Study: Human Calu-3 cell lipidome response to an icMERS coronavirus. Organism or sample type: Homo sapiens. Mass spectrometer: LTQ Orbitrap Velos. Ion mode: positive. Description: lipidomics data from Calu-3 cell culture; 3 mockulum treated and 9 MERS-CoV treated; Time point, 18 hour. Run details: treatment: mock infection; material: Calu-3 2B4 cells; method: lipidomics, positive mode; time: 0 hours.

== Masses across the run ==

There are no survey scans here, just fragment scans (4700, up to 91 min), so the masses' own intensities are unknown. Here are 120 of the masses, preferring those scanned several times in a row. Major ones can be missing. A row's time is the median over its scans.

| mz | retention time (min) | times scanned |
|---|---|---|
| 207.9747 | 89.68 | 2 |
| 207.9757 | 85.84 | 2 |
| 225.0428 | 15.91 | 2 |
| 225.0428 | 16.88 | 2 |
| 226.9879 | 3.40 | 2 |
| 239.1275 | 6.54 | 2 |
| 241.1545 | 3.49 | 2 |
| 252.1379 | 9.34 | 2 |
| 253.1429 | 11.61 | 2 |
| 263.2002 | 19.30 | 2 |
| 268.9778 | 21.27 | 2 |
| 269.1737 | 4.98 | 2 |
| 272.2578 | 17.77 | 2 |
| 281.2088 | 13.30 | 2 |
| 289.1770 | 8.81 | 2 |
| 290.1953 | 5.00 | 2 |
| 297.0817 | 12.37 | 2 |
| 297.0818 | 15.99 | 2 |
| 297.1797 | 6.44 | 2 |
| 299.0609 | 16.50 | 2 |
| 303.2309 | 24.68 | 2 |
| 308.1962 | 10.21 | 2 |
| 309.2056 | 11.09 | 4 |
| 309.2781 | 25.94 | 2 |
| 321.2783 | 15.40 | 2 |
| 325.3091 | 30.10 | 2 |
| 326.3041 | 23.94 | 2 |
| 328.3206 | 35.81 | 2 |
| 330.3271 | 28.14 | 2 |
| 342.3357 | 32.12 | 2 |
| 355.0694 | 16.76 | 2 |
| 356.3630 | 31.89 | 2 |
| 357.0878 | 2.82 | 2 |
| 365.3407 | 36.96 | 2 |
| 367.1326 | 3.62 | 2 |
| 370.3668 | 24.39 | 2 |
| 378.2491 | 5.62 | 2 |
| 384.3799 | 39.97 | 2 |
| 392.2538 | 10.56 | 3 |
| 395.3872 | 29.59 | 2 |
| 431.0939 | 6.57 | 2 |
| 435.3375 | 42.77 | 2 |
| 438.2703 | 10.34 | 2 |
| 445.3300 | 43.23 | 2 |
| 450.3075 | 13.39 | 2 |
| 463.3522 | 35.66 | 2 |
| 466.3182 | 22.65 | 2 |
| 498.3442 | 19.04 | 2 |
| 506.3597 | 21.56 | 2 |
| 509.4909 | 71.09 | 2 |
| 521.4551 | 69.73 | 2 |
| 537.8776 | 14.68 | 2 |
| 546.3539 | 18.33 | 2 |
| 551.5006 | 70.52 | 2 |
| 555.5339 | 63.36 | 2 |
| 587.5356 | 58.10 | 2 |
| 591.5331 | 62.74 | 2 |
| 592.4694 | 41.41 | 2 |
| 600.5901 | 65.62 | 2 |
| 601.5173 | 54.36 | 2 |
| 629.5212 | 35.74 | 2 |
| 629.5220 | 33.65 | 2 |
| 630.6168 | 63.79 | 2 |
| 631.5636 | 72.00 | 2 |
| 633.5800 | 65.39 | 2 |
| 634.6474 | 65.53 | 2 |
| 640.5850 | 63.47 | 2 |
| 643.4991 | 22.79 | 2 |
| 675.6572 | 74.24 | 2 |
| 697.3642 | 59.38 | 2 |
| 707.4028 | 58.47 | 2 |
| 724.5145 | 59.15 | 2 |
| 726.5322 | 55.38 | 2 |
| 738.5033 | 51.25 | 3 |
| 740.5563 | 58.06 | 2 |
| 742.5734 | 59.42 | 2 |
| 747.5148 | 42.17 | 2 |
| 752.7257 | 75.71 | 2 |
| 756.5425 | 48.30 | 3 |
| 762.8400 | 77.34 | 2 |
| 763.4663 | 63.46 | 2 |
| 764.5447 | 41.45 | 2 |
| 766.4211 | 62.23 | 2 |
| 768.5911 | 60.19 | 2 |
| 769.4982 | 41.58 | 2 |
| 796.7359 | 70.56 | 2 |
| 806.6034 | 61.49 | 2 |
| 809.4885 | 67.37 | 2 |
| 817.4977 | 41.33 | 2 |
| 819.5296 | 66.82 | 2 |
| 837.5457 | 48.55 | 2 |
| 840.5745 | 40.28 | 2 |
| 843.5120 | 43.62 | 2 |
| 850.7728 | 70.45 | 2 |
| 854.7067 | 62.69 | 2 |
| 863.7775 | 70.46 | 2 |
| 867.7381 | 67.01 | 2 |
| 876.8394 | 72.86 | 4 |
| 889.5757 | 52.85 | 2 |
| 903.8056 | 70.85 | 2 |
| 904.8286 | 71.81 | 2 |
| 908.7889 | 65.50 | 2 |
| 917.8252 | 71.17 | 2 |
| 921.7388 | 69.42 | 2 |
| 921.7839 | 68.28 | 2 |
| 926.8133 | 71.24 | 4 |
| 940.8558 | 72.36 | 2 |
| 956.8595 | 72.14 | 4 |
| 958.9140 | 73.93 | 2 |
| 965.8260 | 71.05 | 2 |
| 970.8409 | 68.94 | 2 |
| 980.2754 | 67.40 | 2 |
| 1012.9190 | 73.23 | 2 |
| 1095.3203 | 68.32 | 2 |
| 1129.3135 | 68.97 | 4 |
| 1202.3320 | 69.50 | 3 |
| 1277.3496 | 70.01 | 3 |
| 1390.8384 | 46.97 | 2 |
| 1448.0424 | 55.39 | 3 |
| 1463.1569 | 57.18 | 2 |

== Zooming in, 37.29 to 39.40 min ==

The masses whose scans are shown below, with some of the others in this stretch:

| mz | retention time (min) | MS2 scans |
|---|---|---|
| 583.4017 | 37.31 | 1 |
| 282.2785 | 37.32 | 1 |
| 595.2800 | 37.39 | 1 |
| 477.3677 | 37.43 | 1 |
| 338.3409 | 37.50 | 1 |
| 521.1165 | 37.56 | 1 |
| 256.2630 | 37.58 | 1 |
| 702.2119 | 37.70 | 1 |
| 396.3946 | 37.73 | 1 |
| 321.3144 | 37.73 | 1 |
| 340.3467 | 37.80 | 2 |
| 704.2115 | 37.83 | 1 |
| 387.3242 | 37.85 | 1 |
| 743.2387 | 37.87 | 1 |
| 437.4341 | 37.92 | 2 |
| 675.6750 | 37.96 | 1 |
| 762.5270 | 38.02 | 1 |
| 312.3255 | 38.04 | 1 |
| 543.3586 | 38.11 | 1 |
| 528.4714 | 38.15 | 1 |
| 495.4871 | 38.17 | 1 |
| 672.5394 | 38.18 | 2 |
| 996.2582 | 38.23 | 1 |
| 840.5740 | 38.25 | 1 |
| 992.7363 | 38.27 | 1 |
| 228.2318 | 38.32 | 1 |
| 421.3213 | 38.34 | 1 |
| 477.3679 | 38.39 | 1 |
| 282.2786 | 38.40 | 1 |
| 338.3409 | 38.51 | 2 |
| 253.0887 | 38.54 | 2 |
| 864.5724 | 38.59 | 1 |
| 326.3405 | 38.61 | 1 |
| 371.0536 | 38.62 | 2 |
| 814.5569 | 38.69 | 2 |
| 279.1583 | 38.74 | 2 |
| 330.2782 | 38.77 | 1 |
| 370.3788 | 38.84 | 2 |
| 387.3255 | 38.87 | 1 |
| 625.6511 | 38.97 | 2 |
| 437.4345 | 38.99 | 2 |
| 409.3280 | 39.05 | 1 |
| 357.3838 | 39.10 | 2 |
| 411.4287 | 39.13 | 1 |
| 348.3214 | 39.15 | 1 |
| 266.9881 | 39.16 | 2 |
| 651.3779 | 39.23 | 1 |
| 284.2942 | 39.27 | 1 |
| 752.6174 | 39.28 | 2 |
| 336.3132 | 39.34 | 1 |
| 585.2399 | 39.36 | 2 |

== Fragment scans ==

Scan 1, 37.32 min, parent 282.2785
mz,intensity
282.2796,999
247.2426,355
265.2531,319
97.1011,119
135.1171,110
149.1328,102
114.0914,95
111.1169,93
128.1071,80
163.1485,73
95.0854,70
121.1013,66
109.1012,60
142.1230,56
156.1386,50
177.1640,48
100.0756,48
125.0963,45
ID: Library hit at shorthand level: FA 18:1 amide | C18H35NO | [M+H]+. The chain is known only by its carbons and double bonds.
Peak formulas, by exact mass:
  95.0854 C7H11+
  97.1011 C7H13+
  100.0756 C5H10NO+
  109.1012 C8H13+
  111.1169 C8H15+
  114.0914 C6H12NO+
  121.1013 C9H13+
  125.0963 C8H13O+
  128.1071 C7H14NO+
  135.1171 C10H15+
  142.1230 C8H16NO+
  149.1328 C11H17+
  156.1386 C9H18NO+
  247.2426 C18H31+ (loss of H2O + NH3)
  265.2531 C18H33O+ (loss of NH3)
  282.2796 C18H36NO+ (precursor)

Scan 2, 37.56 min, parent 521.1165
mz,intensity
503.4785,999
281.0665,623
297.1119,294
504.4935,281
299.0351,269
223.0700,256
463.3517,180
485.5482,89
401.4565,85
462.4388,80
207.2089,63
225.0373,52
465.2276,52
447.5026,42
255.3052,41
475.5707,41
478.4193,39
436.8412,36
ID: Likely siloxane background ion. A better scan would help confirm this.

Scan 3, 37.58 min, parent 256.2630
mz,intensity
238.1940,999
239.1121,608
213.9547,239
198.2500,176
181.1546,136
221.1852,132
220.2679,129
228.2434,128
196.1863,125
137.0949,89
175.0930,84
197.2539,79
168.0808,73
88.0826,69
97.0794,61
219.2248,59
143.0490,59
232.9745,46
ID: Ion formula probably C16H34NO+. Much of the strong signal is not assigned to this ion.

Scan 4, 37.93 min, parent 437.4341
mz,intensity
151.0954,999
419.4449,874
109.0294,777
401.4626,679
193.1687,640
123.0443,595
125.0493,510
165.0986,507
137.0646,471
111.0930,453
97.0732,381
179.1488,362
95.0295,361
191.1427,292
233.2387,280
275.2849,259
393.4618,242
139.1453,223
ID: Composition C29H57O2+; not identified further. A better scan would help confirm this. Much of the strong signal is not assigned to this ion.

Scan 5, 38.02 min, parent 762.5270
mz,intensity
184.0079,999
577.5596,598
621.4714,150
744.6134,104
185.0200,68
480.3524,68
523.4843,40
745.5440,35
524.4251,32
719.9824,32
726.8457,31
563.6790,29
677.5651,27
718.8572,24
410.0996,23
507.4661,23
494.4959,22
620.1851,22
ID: Ion formula probably C40H77NO10P+. A better scan would help confirm this.
Peak formulas, by exact mass:
  621.4714 C37H65O7+

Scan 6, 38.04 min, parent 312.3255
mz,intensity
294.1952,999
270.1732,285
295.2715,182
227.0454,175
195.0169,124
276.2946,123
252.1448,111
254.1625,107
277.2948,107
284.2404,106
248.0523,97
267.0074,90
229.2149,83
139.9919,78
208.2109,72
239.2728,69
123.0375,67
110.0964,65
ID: Ion formula probably C20H42NO+. A better scan would help confirm this.

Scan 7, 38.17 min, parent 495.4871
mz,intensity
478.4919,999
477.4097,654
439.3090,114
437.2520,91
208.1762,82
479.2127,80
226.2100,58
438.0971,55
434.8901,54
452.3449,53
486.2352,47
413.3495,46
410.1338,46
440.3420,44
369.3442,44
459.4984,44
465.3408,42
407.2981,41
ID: Composition C31H63N2O2+; not identified further. A better scan would help confirm this. Much of the strong signal is not assigned to this ion.

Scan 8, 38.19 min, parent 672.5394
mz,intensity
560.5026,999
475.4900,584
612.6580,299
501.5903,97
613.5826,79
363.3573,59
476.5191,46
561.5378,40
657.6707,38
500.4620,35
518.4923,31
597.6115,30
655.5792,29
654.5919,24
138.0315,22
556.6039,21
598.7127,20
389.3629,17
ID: Candidate ion formulas, none certain: C38H74NO8+, score 0.54. Top candidate: [M+H]+ of C38H73NO8. Under C38H74NO8+: fragment formulas: 560.5026 C36H66NO3+, 476.5191 C33H66N+, 475.4900 C33H63O+. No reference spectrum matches.

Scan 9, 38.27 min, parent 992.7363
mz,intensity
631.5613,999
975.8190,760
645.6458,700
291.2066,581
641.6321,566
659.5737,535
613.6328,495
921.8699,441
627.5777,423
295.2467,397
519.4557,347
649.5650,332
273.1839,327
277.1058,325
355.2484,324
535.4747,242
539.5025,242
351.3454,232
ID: Ion formula probably C57H102NO12+. A better scan would help confirm this.

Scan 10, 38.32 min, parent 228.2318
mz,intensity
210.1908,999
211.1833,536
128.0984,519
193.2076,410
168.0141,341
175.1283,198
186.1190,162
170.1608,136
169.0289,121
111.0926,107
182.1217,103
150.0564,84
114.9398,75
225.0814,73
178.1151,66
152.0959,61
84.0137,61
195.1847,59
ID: Ion formula probably C14H30NO+. Much of the strong signal is not assigned to this ion.

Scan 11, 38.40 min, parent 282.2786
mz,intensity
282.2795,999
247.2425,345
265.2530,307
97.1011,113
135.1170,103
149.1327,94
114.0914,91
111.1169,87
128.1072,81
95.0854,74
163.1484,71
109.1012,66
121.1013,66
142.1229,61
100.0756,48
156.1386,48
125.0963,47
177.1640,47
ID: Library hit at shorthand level: FA 18:1 amide | C18H35NO | [M+H]+.
Peak formulas, by exact mass:
  95.0854 C7H11+
  97.1011 C7H13+
  100.0756 C5H10NO+
  109.1012 C8H13+
  111.1169 C8H15+
  114.0914 C6H12NO+
  121.1013 C9H13+
  125.0963 C8H13O+
  128.1072 C7H14NO+
  135.1170 C10H15+
  142.1229 C8H16NO+
  149.1327 C11H17+
  156.1386 C9H18NO+
  247.2425 C18H31+ (loss of H2O + NH3)
  265.2530 C18H33O+ (loss of NH3)
  282.2795 C18H36NO+ (precursor)

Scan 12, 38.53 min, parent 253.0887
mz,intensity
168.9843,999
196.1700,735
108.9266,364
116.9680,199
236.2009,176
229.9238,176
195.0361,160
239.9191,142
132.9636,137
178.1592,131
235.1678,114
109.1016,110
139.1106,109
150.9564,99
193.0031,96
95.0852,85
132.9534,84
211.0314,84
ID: By mass alone: 109.1016 C8H13+, 95.0852 C7H11+. No confident formula. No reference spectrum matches.

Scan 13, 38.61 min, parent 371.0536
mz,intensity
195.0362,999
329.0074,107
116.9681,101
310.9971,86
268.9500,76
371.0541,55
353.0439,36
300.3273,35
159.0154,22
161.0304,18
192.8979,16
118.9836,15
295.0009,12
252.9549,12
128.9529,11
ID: Likely metal adduct ion.

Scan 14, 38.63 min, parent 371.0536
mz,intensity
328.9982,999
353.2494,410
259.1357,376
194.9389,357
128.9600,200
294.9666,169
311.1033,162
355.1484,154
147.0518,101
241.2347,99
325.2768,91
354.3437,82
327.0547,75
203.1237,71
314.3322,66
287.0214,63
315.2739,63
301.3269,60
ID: Likely metal adduct ion. A better scan would help confirm this.

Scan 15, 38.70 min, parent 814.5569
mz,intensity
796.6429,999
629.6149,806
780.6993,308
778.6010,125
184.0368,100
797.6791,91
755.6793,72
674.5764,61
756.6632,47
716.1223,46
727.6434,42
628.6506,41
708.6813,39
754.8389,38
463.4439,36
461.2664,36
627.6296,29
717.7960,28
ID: Ion formula probably C44H81NO10P+. Much of the strong signal is not assigned to this ion.

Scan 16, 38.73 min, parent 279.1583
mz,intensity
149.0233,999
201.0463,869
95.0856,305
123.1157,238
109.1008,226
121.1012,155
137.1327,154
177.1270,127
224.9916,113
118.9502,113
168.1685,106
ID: Ion C16H23O4+, likely [M+H]+ of C16H22O4; structure open. Likely class: Benzene and substituted derivatives.
Peak formulas, by exact mass:
  95.0856 C7H11+
  109.1008 C8H13+
  121.1012 C9H13+
  137.1327 C10H17+
  149.0233 C8H5O3+
  177.1270 C12H17O+

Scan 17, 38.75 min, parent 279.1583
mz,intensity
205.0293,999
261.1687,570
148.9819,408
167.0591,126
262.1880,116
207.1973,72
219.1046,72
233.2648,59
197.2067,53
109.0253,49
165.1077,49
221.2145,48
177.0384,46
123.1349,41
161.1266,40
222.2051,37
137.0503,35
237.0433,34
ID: Composition C16H23O4+; not identified further. A better scan would help confirm this. Much of the strong signal is not assigned to this ion.

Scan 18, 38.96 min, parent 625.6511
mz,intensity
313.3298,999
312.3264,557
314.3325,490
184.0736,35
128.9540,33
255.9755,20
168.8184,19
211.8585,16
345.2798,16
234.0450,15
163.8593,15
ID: Ion formula probably C40H83N2O2+. The selected precursor is its M+2 isotope peak.

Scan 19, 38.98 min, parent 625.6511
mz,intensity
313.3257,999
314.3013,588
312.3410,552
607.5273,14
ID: Ion formula probably C40H83N2O2+. The selected precursor is its M+2 isotope peak.

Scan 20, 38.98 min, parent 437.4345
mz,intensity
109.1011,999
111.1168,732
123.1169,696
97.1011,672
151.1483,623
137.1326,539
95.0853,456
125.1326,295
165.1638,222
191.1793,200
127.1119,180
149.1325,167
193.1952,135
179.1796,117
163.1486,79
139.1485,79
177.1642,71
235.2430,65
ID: Composition C29H57O2+; not identified further.
Peak formulas, by exact mass:
  95.0853 C7H11+
  97.1011 C7H13+
  109.1011 C8H13+
  111.1168 C8H15+
  123.1169 C9H15+
  125.1326 C9H17+
  127.1119 C8H15O+
  137.1326 C10H17+
  139.1485 C10H19+
  149.1325 C11H17+
  151.1483 C11H19+
  163.1486 C12H19+
  165.1638 C12H21+
  177.1642 C13H21+
  179.1796 C13H23+
  191.1793 C14H23+
  193.1952 C14H25+
  235.2430 C17H31+

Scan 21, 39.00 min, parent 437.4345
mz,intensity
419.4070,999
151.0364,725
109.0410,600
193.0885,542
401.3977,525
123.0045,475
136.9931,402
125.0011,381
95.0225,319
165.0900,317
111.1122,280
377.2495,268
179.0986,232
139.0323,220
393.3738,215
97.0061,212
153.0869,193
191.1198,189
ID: Composition C29H57O2+; not identified further. A better scan would help confirm this. Much of the strong signal is not assigned to this ion.

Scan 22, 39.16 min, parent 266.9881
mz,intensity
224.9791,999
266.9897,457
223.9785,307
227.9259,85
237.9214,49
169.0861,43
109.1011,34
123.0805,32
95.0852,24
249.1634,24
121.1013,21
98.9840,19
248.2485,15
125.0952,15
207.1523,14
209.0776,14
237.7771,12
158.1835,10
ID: Likely inorganic or metal-containing ion.

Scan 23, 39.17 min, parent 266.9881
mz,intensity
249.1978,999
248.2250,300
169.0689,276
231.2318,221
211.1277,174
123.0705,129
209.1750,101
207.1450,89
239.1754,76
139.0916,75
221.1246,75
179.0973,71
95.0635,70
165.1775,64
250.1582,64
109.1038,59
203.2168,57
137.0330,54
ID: Likely inorganic or metal-containing ion. A better scan would help confirm this.

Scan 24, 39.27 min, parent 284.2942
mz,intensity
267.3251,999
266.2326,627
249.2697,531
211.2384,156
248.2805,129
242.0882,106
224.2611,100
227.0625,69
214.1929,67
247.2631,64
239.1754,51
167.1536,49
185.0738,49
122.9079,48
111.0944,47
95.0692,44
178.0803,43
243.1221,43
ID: Ion formula probably C18H38NO+. Much of the strong signal is not assigned to this ion.

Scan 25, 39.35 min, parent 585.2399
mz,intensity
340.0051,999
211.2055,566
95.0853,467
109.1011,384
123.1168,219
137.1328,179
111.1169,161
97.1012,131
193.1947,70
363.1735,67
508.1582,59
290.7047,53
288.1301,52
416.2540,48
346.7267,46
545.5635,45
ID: By mass alone: 137.1328 C10H17+, 123.1168 C9H15+, 111.1169 C8H15+, 109.1011 C8H13+, 97.1012 C7H13+, 95.0853 C7H11+. Candidate ion formulas, none certain: C28H38N2NaO10+, score 0.28. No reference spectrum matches.

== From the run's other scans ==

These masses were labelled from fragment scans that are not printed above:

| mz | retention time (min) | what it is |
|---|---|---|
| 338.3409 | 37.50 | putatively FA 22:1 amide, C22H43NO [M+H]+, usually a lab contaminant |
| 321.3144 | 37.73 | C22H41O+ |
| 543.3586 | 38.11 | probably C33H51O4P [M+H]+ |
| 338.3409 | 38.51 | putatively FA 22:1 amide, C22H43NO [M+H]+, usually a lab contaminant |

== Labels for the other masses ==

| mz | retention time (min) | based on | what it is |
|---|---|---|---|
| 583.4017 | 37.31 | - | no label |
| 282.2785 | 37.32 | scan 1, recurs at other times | putatively FA 18:1 amide, C18H35NO [M+H]+, usually a lab contaminant (perhaps background, or a peak's tail) |
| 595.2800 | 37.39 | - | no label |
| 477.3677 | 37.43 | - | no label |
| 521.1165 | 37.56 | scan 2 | probably a siloxane background ion |
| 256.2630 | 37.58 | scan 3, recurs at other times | tentatively C16H34NO+ (the spectrum may be mixed) (perhaps background, or a peak's tail) |
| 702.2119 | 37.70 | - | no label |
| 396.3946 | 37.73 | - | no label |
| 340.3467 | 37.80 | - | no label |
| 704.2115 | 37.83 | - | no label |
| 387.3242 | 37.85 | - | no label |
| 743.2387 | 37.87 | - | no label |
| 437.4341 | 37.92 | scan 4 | probably C29H57O2+ (the spectrum may be mixed) |
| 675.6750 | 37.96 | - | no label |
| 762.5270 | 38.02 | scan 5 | tentatively C40H77NO10P+ |
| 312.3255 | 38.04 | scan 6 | tentatively C20H42NO+ |
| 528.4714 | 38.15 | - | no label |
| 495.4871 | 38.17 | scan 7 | probably C31H63N2O2+ (the spectrum may be mixed) |
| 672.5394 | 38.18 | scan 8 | no label |
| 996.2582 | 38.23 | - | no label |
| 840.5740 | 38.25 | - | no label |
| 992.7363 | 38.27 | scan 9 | tentatively C57H102NO12+ |
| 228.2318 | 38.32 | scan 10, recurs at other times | tentatively C14H30NO+ (the spectrum may be mixed) (perhaps background, or a peak's tail) |
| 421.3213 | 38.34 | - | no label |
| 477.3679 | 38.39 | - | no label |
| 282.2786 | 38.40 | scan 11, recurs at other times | putatively FA 18:1 amide, C18H35NO [M+H]+, usually a lab contaminant (perhaps background, or a peak's tail) |
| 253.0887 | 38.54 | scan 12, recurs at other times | no label (perhaps background, or a peak's tail) |
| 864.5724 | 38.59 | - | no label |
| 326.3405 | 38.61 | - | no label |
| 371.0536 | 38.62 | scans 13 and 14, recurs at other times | probably a metal adduct ion (perhaps background, or a peak's tail) |
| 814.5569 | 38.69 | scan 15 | tentatively C44H81NO10P+ (the spectrum may be mixed) |
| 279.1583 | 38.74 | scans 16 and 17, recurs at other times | probably C16H22O4 [M+H]+ (perhaps background, or a peak's tail) |
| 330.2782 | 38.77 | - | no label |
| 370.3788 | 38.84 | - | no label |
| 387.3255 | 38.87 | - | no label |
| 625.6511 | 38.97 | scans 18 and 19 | perhaps an isotope peak of C40H83N2O2+ |
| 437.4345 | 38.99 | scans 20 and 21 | C29H57O2+ |
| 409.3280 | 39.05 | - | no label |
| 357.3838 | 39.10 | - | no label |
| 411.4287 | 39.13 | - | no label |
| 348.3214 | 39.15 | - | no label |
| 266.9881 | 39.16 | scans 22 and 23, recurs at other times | probably an inorganic or metal-containing ion (perhaps background, or a peak's tail) |
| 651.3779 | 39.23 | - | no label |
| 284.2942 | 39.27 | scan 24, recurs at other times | tentatively C18H38NO+ (the spectrum may be mixed) (perhaps background, or a peak's tail) |
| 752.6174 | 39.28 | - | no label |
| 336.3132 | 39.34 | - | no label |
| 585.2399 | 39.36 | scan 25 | no label |